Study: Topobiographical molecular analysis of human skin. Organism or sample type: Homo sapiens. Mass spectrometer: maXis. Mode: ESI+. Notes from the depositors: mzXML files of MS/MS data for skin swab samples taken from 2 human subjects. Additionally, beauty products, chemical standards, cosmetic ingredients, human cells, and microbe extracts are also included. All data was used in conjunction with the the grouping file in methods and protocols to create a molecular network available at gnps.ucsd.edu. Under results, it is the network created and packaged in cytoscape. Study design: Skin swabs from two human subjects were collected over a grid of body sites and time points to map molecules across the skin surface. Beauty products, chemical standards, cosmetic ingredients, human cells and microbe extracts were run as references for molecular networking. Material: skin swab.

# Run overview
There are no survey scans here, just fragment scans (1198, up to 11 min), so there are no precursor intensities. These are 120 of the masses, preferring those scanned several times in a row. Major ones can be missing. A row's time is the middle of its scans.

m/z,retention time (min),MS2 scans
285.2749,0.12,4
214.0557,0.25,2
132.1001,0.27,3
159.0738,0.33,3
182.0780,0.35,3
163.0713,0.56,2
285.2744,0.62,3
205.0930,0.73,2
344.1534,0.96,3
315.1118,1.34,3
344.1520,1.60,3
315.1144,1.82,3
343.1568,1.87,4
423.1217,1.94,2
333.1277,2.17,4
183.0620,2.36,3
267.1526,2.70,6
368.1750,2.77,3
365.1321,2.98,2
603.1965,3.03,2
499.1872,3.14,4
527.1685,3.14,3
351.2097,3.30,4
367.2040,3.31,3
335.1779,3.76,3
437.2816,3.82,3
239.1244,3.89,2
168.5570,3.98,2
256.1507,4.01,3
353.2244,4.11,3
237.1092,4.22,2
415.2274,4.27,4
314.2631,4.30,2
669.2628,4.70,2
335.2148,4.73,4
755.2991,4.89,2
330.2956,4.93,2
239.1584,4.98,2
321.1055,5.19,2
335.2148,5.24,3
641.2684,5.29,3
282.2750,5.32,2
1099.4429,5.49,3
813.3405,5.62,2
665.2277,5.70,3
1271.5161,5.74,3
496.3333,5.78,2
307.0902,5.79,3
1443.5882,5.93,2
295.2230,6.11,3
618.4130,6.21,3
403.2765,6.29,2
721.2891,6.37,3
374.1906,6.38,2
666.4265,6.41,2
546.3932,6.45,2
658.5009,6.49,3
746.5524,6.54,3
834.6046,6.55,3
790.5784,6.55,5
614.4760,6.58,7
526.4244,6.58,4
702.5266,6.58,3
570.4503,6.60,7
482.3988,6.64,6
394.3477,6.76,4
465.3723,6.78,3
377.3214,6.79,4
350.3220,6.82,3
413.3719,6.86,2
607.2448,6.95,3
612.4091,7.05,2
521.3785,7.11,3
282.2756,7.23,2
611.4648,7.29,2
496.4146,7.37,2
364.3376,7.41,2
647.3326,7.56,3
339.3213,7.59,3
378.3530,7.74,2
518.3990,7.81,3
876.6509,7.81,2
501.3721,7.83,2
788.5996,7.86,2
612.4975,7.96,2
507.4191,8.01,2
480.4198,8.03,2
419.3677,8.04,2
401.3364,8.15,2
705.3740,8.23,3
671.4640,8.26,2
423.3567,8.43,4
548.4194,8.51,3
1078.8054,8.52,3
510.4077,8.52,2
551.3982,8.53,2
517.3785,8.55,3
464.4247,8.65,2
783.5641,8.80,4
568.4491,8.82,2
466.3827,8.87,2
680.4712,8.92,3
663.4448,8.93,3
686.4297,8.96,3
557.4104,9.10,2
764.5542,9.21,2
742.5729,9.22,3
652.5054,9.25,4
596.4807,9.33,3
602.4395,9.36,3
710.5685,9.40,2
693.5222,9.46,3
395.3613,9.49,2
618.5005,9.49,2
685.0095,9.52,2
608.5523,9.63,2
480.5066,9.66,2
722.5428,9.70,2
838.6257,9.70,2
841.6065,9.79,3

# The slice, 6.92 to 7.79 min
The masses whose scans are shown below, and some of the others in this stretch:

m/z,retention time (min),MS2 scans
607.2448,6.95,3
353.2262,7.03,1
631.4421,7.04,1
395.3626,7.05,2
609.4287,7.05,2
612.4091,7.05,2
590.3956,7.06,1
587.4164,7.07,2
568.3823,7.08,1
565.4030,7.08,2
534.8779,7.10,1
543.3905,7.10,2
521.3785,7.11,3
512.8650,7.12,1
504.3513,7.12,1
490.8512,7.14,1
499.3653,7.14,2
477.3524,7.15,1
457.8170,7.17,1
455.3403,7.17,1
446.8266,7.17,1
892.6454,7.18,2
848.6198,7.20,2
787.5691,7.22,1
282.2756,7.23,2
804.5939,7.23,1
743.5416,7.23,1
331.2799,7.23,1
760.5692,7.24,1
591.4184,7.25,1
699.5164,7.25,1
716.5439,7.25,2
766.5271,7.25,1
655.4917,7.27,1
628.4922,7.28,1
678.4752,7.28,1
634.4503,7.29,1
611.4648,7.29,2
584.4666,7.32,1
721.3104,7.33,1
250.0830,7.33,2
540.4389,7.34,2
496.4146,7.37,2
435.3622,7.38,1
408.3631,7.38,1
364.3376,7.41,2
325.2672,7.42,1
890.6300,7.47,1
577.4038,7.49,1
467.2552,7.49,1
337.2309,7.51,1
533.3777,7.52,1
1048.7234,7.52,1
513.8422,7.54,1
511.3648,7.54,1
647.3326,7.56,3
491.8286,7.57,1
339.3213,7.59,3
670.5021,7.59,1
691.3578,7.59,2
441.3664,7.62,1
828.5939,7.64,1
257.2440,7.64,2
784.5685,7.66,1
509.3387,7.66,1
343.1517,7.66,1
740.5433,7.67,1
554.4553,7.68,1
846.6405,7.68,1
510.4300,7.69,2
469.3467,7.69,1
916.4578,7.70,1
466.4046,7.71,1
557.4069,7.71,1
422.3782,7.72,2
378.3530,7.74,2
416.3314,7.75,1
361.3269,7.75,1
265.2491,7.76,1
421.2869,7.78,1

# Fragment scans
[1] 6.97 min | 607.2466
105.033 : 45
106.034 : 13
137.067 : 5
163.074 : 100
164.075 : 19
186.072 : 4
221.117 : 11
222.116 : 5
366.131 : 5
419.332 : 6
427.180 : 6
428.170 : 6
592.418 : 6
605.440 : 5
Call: Ion formula probably C34H39O10+. This ion alone may not settle the call.
Fragment ions:
105.033 C7H5O+
163.074 C10H11O2+
221.117 C13H17O3+

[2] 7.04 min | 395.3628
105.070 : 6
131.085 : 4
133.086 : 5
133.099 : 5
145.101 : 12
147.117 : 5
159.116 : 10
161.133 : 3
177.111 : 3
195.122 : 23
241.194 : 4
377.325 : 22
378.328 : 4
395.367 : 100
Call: Ion formula probably C29H47+. A better scan would help confirm this.
Fragment ions:
105.070 C8H9+
131.085 C10H11+
133.099 C10H13+
145.101 C11H13+
147.117 C11H15+
159.116 C12H15+
161.133 C12H17+
241.194 C18H25+
395.367 C29H47+ precursor
Possible structures for C29H46 [M+H]+ (probability):
0.06 CCC(C=CC(C)C1CCC2C3CC=C4C=CCCC4(C)C3CCC12C)C(C)C
0.06 CCC(C=CC(C)C1CCC2C3CC=C4CC=CCC4(C)C3CCC12C)C(C)C
0.04 C=CC(C=CC(C)C1CCC2C3CC=C4CCCCC4(C)C3CCC12C)C(C)C
0.04 CC=C(CCC(C)C1CCC2C3CC=C4C=CCCC4(C)C3CCC12C)C(C)C
0.80 something else

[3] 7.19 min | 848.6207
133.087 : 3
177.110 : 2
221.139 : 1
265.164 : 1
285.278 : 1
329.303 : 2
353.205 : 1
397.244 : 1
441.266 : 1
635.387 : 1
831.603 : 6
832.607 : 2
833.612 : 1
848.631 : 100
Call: Ion formula probably C42H90NO15+. A better scan would help confirm this.
Fragment ions:
133.087 C6H13O3+
177.110 C8H17O4+
221.139 C10H21O5+
265.164 C12H25O6+
285.278 C18H37O2+
329.303 C20H41O3+
353.205 C23H29O3+
635.387 C28H59O15+
831.603 C42H87O15+
848.631 C42H90NO15+ precursor
Possible structures for C42H86O15 [M+NH4]+ (probability):
0.32 CCCCCCCCCCCCCCOCCOCCOCCOCCOCCOCCOCCOCCOCCOCCOCCOCCOCCOCCO
0.68 something else

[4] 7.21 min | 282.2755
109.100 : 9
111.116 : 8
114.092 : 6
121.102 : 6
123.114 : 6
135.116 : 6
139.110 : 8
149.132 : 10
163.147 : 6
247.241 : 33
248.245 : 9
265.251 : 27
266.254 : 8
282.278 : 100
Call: Ion formula probably C18H36NO+.
Fragment ions:
109.100 C8H13+
111.116 C8H15+
114.092 C6H12NO+
121.102 C9H13+
123.114 C9H15+
135.116 C10H15+
139.110 C9H15O+
149.132 C11H17+
247.241 C18H31+
265.251 C18H33O+
282.278 C18H36NO+ precursor

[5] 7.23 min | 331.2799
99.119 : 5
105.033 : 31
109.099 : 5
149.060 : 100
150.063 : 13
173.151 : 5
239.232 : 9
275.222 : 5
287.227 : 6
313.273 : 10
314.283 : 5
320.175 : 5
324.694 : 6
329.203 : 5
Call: The ion is C19H39O4+.

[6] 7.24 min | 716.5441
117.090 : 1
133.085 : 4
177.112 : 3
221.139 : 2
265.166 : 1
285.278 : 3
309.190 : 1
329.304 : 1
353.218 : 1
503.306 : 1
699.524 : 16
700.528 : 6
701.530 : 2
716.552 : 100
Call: [M+NH4]+ of C36H74O12; a weak lead is CCCCCCCCCCCCCCOCCOCCOCCOCCOCCOCCOCCOCCOCCOCCOCCO or something close to it. Class: Organooxygen compounds.
Fragment ions:
117.090 C6H13O2+
133.085 C6H13O3+
177.112 C8H17O4+
221.139 C10H21O5+
285.278 C18H37O2+
309.190 C14H29O7+
329.304 C20H41O3+
503.306 C22H47O12+
699.524 C36H75O12+
716.552 C36H78NO12+ precursor

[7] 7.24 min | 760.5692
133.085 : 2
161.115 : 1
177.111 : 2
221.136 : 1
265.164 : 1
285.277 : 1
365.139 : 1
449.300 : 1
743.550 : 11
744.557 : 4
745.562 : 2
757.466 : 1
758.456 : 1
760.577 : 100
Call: Ion formula probably C38H82NO13+. A better scan would help confirm this.
Fragment ions:
133.085 C6H13O3+
161.115 C8H17O3+
177.111 C8H17O4+
221.136 C10H21O5+
265.164 C12H25O6+
285.277 C18H37O2+
743.550 C38H79O13+
760.577 C38H82NO13+ precursor
Possible structures for C38H78O13 [M+NH4]+ (probability):
0.33 CCCCCCCCCCCCCCOCCOCCOCCOCCOCCOCCOCCOCCOCCOCCOCCOCCO
0.67 something else

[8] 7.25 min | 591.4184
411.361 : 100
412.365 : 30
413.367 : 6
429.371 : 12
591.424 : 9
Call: [M+H]+ of C35H58O7; a weak lead is CCC(CCC(C)C1CCC2C3C(=O)C=C4CC(OC5OC(CO)C(O)C(O)C5O)CCC4(C)C3CCC12C)C(C)C or something close to it. Class: Steroids and steroid derivatives.
Fragment ions:
411.361 C29H47O+
429.371 C29H49O2+
591.424 C35H59O7+ precursor

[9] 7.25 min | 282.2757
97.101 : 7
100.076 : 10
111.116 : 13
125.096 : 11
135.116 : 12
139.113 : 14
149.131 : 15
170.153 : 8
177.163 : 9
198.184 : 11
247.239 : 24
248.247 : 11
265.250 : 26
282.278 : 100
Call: A weak lead: FA 18:1 amide, C18H35NO, [M+H]+.
Fragment ions:
97.101 C7H13+
100.076 C5H10NO+
111.116 C8H15+
125.096 C8H13O+
135.116 C10H15+
139.113 C9H15O+
149.131 C11H17+
170.153 C10H20NO+
198.184 C12H24NO+
247.239 C18H31+
265.250 C18H33O+
282.278 C18H36NO+ precursor

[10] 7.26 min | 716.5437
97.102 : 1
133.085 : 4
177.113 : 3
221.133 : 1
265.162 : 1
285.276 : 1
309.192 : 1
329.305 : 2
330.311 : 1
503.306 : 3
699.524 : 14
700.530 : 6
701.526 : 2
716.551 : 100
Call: Ion formula probably C36H78NO12+. A better scan would help confirm this.
Fragment ions:
97.102 C7H13+
133.085 C6H13O3+
221.133 C17H17+
265.162 C12H25O6+
285.276 C18H37O2+
329.305 C20H41O3+
503.306 C22H47O12+
699.524 C36H75O12+
716.551 C36H78NO12+ precursor

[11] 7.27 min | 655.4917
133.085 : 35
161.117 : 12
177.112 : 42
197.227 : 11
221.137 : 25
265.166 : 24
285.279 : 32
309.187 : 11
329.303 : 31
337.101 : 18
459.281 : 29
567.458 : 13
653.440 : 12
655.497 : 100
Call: Ion formula probably C34H71O11+. A better scan would help confirm this.
Fragment ions:
133.085 C6H13O3+
161.117 C8H17O3+
177.112 C8H17O4+
197.227 C14H29+
221.137 C10H21O5+
265.166 C12H25O6+
285.279 C18H37O2+
309.187 C14H29O7+
329.303 C20H41O3+
459.281 C20H43O11+
655.497 C34H71O11+ precursor
Possible structures for C34H70O11 [M+H]+ (probability):
0.20 CCCCCCCCCCCCCCOCCOCCOCCOCCOCCOCCOCCOCCOCCOCCO
0.80 something else

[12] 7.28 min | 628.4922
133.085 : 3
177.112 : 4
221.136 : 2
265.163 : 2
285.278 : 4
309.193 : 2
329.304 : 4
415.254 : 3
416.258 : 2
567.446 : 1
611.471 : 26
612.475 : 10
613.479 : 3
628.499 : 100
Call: [M+NH4]+ of C32H66O10; a weak lead is CCCCCCCCCCCCCCOCCOCCOCCOCCOCCOCCOCCOCCOCCO or something close to it. Class: Organooxygen compounds.
Fragment ions:
133.085 C6H13O3+
177.112 C8H17O4+
221.136 C10H21O5+
265.163 C12H25O6+
285.278 C18H37O2+
329.304 C20H41O3+
415.254 C18H39O10+
567.446 C30H63O9+
611.471 C32H67O10+
628.499 C32H70NO10+ precursor

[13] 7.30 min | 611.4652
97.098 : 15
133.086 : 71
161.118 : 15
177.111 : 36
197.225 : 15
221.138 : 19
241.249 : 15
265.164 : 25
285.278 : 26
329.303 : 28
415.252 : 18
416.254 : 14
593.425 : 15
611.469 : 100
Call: Comes out with scan 12, and together they fit one molecule, C32H66O10, as [M+NH4]+ there and [M+H]+ here. So this ion is probably C32H67O10+.
Fragment ions:
133.086 C6H13O3+
161.118 C8H17O3+
177.111 C8H17O4+
197.225 C14H29+
221.138 C10H21O5+
241.249 C16H33O+
265.164 C12H25O6+
285.278 C18H37O2+
329.303 C20H41O3+
415.252 C18H39O10+
611.469 C32H67O10+ precursor
Possible structures for C32H66O10 [M+H]+ (probability):
0.24 CCCCCCCCCCCCCCOCCOCCOCCOCCOCCOCCOCCOCCOCCO
0.06 CC(C)(C)OCCCCCCCCCCCCOCCOCCOCCOCCOCCOCCOCCOCCO
0.03 CCCCCCCCCCCCOCCCCOCCOCCOCCOCCOCCOCCOCCOCCO
0.67 something else

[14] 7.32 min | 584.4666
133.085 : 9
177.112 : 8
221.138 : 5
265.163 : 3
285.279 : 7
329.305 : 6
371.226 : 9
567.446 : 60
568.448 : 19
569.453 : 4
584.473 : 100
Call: [M+NH4]+ of C30H62O9; a weak lead is CCCCCCCCCCCCCCOCCOCCOCCOCCOCCOCCOCCOCCO or something close to it. Class: Organooxygen compounds.
Fragment ions:
133.085 C6H13O3+
177.112 C8H17O4+
221.138 C10H21O5+
265.163 C12H25O6+
285.279 C18H37O2+
371.226 C16H35O9+
567.446 C30H63O9+
584.473 C30H66NO9+ precursor

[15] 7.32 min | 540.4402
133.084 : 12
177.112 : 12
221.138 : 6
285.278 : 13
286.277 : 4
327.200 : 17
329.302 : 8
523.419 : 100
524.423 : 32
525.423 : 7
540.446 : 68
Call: [M+NH4]+ of C28H58O8; a weak lead is CCCCCCCCCCCCCCOCCOCCOCCOCCOCCOCCOCCO or something close to it. Class: Organooxygen compounds.
Fragment ions:
285.278 C18H37O2+
327.200 C14H31O8+
523.419 C28H59O8+
540.446 C28H62NO8+ precursor

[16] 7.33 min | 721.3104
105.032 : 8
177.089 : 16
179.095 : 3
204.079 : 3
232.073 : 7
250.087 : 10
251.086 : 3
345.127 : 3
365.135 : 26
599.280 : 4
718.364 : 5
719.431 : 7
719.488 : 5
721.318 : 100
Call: Ion formula probably C38H50NaO12+. A better scan would help confirm this.

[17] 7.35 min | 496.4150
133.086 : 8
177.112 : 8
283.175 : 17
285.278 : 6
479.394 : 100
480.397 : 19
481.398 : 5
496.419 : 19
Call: [M+NH4]+ of C26H54O7; a weak lead is 3,6,9,12,15,18-Hexaoxadotriacontan-1-ol, CCCCCCCCCCCCCCOCCOCCOCCOCCOCCOCCO or something close to it. Class: Organooxygen compounds.
Fragment ions:
283.175 C12H27O7+
479.394 C26H55O7+
496.419 C26H58NO7+ precursor

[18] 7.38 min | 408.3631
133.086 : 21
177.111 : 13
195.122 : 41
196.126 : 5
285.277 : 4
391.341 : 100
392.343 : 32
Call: [M+NH4]+ of C22H46O5; a weak lead is 2-[2-[2-(2-tetradecoxyethoxy)ethoxy]ethoxy]ethanol, CCCCCCCCCCCCCCOCCOCCOCCOCCO or something close to it. Class: Organooxygen compounds.
Fragment ions:
195.122 C8H19O5+
391.341 C22H47O5+

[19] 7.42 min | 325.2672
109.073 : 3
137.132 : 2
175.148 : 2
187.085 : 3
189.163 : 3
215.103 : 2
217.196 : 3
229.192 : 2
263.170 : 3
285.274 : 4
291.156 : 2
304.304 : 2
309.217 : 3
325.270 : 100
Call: Ion formula probably C18H38NaO3+. This ion alone may not settle the call.

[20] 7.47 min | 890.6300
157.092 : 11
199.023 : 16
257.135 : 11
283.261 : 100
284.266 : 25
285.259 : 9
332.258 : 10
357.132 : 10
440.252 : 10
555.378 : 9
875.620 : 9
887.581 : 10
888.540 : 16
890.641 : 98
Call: [M+NH4]+ of C44H88O16; a weak lead is CCCCCCCCCCCCCCCC(=O)OCCOCCOCCOCCOCCOCCOCCOCCOCCOCCOCCOCCOCCOCCO or something close to it. A better scan would help confirm this.
Fragment ions:
199.023 C8H7O6+
257.135 C13H21O5+
283.261 C18H35O2+
285.259 C21H33+
332.258 C21H34NO2+
357.132 C20H21O6+
890.641 C44H92NO16+ precursor

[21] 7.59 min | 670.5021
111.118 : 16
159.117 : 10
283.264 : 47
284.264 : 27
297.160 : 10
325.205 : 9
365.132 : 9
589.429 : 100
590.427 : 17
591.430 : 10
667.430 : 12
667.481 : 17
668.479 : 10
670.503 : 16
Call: Likely formula C34H68O11 ([M+NH4]+, ion C34H72NO11+). A better scan would help confirm this.
Fragment ions:
111.118 C8H15+
159.117 C12H15+
283.264 C18H35O2+
589.429 C32H61O9+
590.427 C31H60NO9+
670.503 C34H72NO11+ precursor
Possible structures for C34H68O11 [M+NH4]+ (probability):
0.49 CCCCCCCCCCCCCCCC(=O)OCCOCCOCCOCCOCCOCCOCCOCCOCCO
0.51 something else

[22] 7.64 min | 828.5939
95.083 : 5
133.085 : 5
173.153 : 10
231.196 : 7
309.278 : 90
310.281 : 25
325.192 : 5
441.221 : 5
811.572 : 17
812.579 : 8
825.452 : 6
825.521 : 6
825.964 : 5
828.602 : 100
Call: Likely formula C42H82O14 ([M+NH4]+, ion C42H86NO14+). A better scan would help confirm this.
Fragment ions:
133.085 C6H13O3+
173.153 C10H21O2+
231.196 C13H27O3+
309.278 C20H37O2+
325.192 C25H25+
811.572 C42H83O14+
828.602 C42H86NO14+ precursor
Possible structures for C42H82O14 [M+NH4]+ (probability):
0.41 CCCCCCCCC=CCCCCCCCC(=O)OCCOCCOCCOCCOCCOCCOCCOCCOCCOCCOCCOCCO
0.03 CCCCCCCCC=CCCCCCCCC(=O)C(O)COCCOCCOCCOCCOCCOCCOCCOCCOCCOCCOCCO
0.56 something else

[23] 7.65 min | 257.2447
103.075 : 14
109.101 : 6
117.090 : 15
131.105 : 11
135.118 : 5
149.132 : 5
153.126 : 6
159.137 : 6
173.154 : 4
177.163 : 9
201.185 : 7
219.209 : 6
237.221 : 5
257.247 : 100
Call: Ion formula probably C16H33O2+.
Fragment ions:
103.075 C5H11O2+
109.101 C8H13+
117.090 C6H13O2+
131.105 C7H15O2+
159.137 C9H19O2+
173.154 C10H21O2+
177.163 C13H21+
201.185 C12H25O2+
257.247 C16H33O2+ precursor
Possible structures for C16H32O2 [M+H]+ (probability):
0.11 Methyl pentadecanoate, CCCCCCCCCCCCCCC(=O)OC
0.89 something else

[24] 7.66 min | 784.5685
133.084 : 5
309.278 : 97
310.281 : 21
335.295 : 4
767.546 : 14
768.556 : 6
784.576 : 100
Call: Ion formula probably C40H82NO13+. A better scan would help confirm this.
Fragment ions:
133.084 C6H13O3+
309.278 C20H37O2+
335.295 C22H39O2+
767.546 C40H79O13+
784.576 C40H82NO13+ precursor
Possible structures for C40H78O13 [M+NH4]+ (probability):
0.13 CCCCCCCCC=CCCCCCCCC(=O)OCCOCCOCCOCCOCCOCCOCCOCCOCCOCCOCCO (in silico)
0.87 something else

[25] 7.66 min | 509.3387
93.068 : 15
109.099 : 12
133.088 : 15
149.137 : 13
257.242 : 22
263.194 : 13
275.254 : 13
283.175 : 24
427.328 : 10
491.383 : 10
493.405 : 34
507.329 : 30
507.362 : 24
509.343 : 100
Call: Ion formula probably C27H50NaO7+. This ion alone may not settle the call.

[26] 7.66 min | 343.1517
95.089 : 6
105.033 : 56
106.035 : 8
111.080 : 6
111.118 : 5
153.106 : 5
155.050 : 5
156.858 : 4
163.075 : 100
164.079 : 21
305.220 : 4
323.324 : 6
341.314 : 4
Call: [M+H]+ of C20H22O5; best candidate, uncertain: Di(propylene glycol) dibenzoate, CC(COCC(C)OC(=O)c1ccccc1)OC(=O)c1ccccc1. Class: Benzene and substituted derivatives. A better scan would help confirm this.
Fragment ions:
105.033 C7H5O+
111.080 C7H11O+
111.118 C8H15+
163.075 C10H11O2+
Possible structures for C20H22O5 [M+H]+ (probability):
0.60 Di(propylene glycol) dibenzoate, CC(COCC(C)OC(=O)c1ccccc1)OC(=O)c1ccccc1
0.07 2-(2-benzoyloxypropoxy)propyl benzoate, CC(COC(=O)c1ccccc1)OCC(C)OC(=O)c1ccccc1
0.06 3-(3-benzoyloxypropoxy)propyl benzoate, O=C(OCCCOCCCOC(=O)c1ccccc1)c1ccccc1
0.06 2-(1-benzoyloxypropan-2-yloxy)propyl benzoate, CC(COC(=O)c1ccccc1)OC(C)COC(=O)c1ccccc1
0.21 something else

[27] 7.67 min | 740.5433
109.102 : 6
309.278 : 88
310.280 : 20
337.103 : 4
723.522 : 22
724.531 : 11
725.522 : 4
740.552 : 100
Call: Likely formula C38H74O12 ([M+NH4]+, ion C38H78NO12+). A better scan would help confirm this.
Fragment ions:
109.102 C8H13+
309.278 C20H37O2+
723.522 C38H75O12+
740.552 C38H78NO12+ precursor
Possible structures for C38H74O12 [M+NH4]+ (probability):
0.14 CCCCCCCCC=CCCCCCCCC(=O)OCCOCCOCCOCCOCCOCCOCCOCCOCCOCCO (in silico)
0.86 something else

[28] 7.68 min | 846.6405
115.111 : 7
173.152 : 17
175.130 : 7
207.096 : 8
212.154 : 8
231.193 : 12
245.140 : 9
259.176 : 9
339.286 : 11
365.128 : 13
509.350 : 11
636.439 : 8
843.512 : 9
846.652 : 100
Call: Ion formula probably C43H92NO14+. A better scan would help confirm this.

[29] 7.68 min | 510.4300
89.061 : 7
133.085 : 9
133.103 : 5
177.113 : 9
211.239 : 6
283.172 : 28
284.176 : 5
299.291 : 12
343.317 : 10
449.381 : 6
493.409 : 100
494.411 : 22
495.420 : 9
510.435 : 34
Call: Likely formula C27H56O7 ([M+NH4]+, ion C27H60NO7+). A better scan would help confirm this.
Fragment ions:
211.239 C15H31+
283.172 C12H27O7+
449.381 C25H53O6+
493.409 C27H57O7+
510.435 C27H60NO7+ precursor
Possible structures for C27H56O7 [M+NH4]+ (probability):
0.50 CCCCCCCCCCCCCCCOCCOCCOCCOCCOCCOCCO
0.50 something else

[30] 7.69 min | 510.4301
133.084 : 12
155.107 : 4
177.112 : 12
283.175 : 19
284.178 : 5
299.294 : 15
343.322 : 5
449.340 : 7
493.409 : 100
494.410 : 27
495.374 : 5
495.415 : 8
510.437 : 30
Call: Likely formula C27H56O7 ([M+NH4]+, ion C27H60NO7+). A better scan would help confirm this.
Fragment ions:
155.107 C9H15O2+
283.175 C12H27O7+
493.409 C27H57O7+
510.437 C27H60NO7+ precursor
Possible structures for C27H56O7 [M+NH4]+ (probability):
0.44 CCCCCCCCCCCCCCCOCCOCCOCCOCCOCCOCCO
0.56 something else

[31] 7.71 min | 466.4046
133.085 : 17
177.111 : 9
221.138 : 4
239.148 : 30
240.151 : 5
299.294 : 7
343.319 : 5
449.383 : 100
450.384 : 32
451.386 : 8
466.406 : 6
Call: Likely formula C25H52O6 ([M+NH4]+, ion C25H56NO6+).
Fragment ions:
239.148 C10H23O6+
449.383 C25H53O6+
466.406 C25H56NO6+ precursor
Possible structures for C25H52O6 [M+NH4]+ (probability):
0.48 CCCCCCCCCCCCCCCOCCOCCOCCOCCOCCO
0.04 CC(C)CCCC(C)CCCC(C)CCOCCOCCOCCOCCOCCO
0.48 something else

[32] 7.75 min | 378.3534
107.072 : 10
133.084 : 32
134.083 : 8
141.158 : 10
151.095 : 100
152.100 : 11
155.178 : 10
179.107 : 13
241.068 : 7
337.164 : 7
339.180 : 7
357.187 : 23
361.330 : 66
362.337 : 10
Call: Likely formula C21H44O4 ([M+NH4]+, ion C21H48NO4+). A better scan would help confirm this.
Fragment ions:
151.095 C6H15O4+
155.178 C11H23+
361.330 C21H45O4+
Possible structures for C21H44O4 [M+NH4]+ (probability):
0.17 2-[2-(2-pentadecoxyethoxy)ethoxy]ethanol, CCCCCCCCCCCCCCCOCCOCCOCCO
0.03 CC(C)CCCCCCCCCCCCOCCOCCOCCO (in silico)
0.80 something else

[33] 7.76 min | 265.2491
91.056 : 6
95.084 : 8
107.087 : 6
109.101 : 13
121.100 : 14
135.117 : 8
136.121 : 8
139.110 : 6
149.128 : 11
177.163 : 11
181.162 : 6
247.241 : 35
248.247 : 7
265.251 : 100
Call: Ion formula probably C18H33O+.
Fragment ions:
95.084 C7H11+
109.101 C8H13+
121.100 C9H13+
135.117 C10H15+
139.110 C9H15O+
177.163 C13H21+
247.241 C18H31+
265.251 C18H33O+ precursor

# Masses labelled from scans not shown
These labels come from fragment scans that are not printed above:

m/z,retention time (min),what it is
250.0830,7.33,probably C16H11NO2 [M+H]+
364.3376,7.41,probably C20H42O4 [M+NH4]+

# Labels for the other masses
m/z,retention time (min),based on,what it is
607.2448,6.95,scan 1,tentatively C34H39O10+
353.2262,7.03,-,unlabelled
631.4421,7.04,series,"likely an ethoxylated polymer, one of a series with steps of C2H4O"
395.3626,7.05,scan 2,tentatively C29H47+
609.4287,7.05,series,"likely an ethoxylated polymer, one of a series with steps of C2H4O"
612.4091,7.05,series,"likely an ethoxylated polymer, one of a series with steps of C2H4O"
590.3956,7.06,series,"likely an ethoxylated polymer, one of a series with steps of C2H4O"
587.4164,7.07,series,"likely an ethoxylated polymer, one of a series with steps of C2H4O"
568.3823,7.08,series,"likely an ethoxylated polymer, one of a series with steps of C2H4O"
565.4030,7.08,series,"likely an ethoxylated polymer, one of a series with steps of C2H4O"
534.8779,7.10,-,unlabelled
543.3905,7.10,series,"likely an ethoxylated polymer, one of a series with steps of C2H4O"
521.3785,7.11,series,"likely an ethoxylated polymer, one of a series with steps of C2H4O"
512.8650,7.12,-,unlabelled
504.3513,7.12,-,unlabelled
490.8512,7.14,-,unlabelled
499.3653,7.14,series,"likely an ethoxylated polymer, one of a series with steps of C2H4O"
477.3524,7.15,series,"likely an ethoxylated polymer, one of a series with steps of C2H4O"
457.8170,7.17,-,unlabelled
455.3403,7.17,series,"likely an ethoxylated polymer, one of a series with steps of C2H4O"
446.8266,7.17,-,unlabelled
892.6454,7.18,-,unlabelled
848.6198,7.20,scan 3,tentatively C42H90NO15+
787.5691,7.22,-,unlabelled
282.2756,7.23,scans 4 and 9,"tentatively FA 18:1 amide, C18H35NO [M+H]+, usually a lab contaminant"
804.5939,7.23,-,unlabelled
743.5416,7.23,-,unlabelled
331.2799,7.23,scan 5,probably C19H39O4+
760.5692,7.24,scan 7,tentatively C38H82NO13+
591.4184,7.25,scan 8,"tentatively CCC(CCC(C)C1CCC2C3C(=O)C=C4CC(OC5OC(CO)C(O)C(O)C5O)CCC4(C)C3CCC12C)C(C)C or an isomer, C35H58O7 [M+H]+"
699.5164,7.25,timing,"probably [M+H]+ of the molecule that gives 716.5439 (C36H74O12), usually a lab contaminant"
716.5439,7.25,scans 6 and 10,"tentatively CCCCCCCCCCCCCCOCCOCCOCCOCCOCCOCCOCCOCCOCCOCCOCCO or an isomer, C36H74O12 [M+NH4]+, usually a lab contaminant"
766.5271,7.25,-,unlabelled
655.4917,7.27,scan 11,tentatively C34H71O11+
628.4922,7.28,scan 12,"tentatively CCCCCCCCCCCCCCOCCOCCOCCOCCOCCOCCOCCOCCOCCO or an isomer, C32H66O10 [M+NH4]+, usually a lab contaminant"
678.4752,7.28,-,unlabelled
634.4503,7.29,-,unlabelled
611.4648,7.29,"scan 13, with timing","probably [M+H]+ of the molecule that gives 628.4922 (tentatively CCCCCCCCCCCCCCOCCOCCOCCOCCOCCOCCOCCOCCOCCO or an isomer), usually a lab contaminant"
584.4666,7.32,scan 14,"tentatively CCCCCCCCCCCCCCOCCOCCOCCOCCOCCOCCOCCOCCO or an isomer, C30H62O9 [M+NH4]+, usually a lab contaminant"
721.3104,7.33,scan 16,tentatively C38H50NaO12+
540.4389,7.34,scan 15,"tentatively CCCCCCCCCCCCCCOCCOCCOCCOCCOCCOCCOCCO or an isomer, C28H58O8 [M+NH4]+, usually a lab contaminant"
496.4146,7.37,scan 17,"tentatively 3,6,9,12,15,18-Hexaoxadotriacontan-1-ol or an isomer, C26H54O7 [M+NH4]+, usually a lab contaminant"
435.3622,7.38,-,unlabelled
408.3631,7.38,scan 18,"tentatively 2-[2-[2-(2-tetradecoxyethoxy)ethoxy]ethoxy]ethanol or an isomer, C22H46O5 [M+NH4]+, usually a lab contaminant"
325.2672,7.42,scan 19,tentatively C18H38NaO3+
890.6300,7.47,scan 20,"tentatively CCCCCCCCCCCCCCCC(=O)OCCOCCOCCOCCOCCOCCOCCOCCOCCOCCOCCOCCOCCOCCO or an isomer, C44H88O16 [M+NH4]+, usually a lab contaminant"
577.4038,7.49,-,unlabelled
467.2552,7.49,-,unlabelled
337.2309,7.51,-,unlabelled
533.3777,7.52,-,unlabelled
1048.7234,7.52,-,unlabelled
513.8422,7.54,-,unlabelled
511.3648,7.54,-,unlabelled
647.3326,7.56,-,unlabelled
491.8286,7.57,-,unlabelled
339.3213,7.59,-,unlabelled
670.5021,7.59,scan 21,probably C34H68O11 [M+NH4]+
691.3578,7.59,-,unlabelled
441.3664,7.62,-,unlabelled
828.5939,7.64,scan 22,probably C42H82O14 [M+NH4]+
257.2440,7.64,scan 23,tentatively C16H33O2+
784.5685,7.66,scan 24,tentatively C40H82NO13+
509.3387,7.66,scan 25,tentatively C27H50NaO7+
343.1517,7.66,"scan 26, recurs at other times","tentatively Di(propylene glycol) dibenzoate, C20H22O5 [M+H]+, usually a lab contaminant (perhaps background, or a peak's tail)"
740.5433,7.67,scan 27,probably C38H74O12 [M+NH4]+
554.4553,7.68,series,"likely an ethoxylated polymer, one of a series with steps of C2H4O"
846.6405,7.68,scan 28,tentatively C43H92NO14+
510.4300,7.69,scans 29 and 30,"probably C27H56O7 [M+NH4]+, in a PEG-type series, so probably a contaminant"
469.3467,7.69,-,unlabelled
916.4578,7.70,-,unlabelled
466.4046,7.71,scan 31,"probably C25H52O6 [M+NH4]+, in a PEG-type series, so probably a contaminant"
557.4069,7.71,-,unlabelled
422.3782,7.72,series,"likely an ethoxylated polymer, one of a series with steps of C2H4O"
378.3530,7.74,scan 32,"probably C21H44O4 [M+NH4]+, in a PEG-type series, so probably a contaminant"
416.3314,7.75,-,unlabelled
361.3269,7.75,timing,"probably [M+H]+ of the molecule that gives 378.3530 (C21H44O4), in a PEG-type series, so probably a contaminant"
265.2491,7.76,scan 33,tentatively C18H33O+
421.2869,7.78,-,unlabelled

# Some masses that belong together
- At 7.25 min, 2 masses probably come from one molecule, tentatively CCCCCCCCCCCCCCOCCOCCOCCOCCOCCOCCOCCOCCOCCOCCOCCO or an isomer (C36H74O12), usually a lab contaminant: 716.5439 [M+NH4]+ and 699.5164 [M+H]+.
- At 7.28 min, 2 masses probably come from one molecule, tentatively CCCCCCCCCCCCCCOCCOCCOCCOCCOCCOCCOCCOCCOCCO or an isomer (C32H66O10), usually a lab contaminant: 628.4922 [M+NH4]+ and 611.4648 [M+H]+.
- At 7.74 min, 2 masses probably come from one molecule, C21H44O4, in a PEG-type series, so probably a contaminant: 378.3530 [M+NH4]+ and 361.3269 [M+H]+.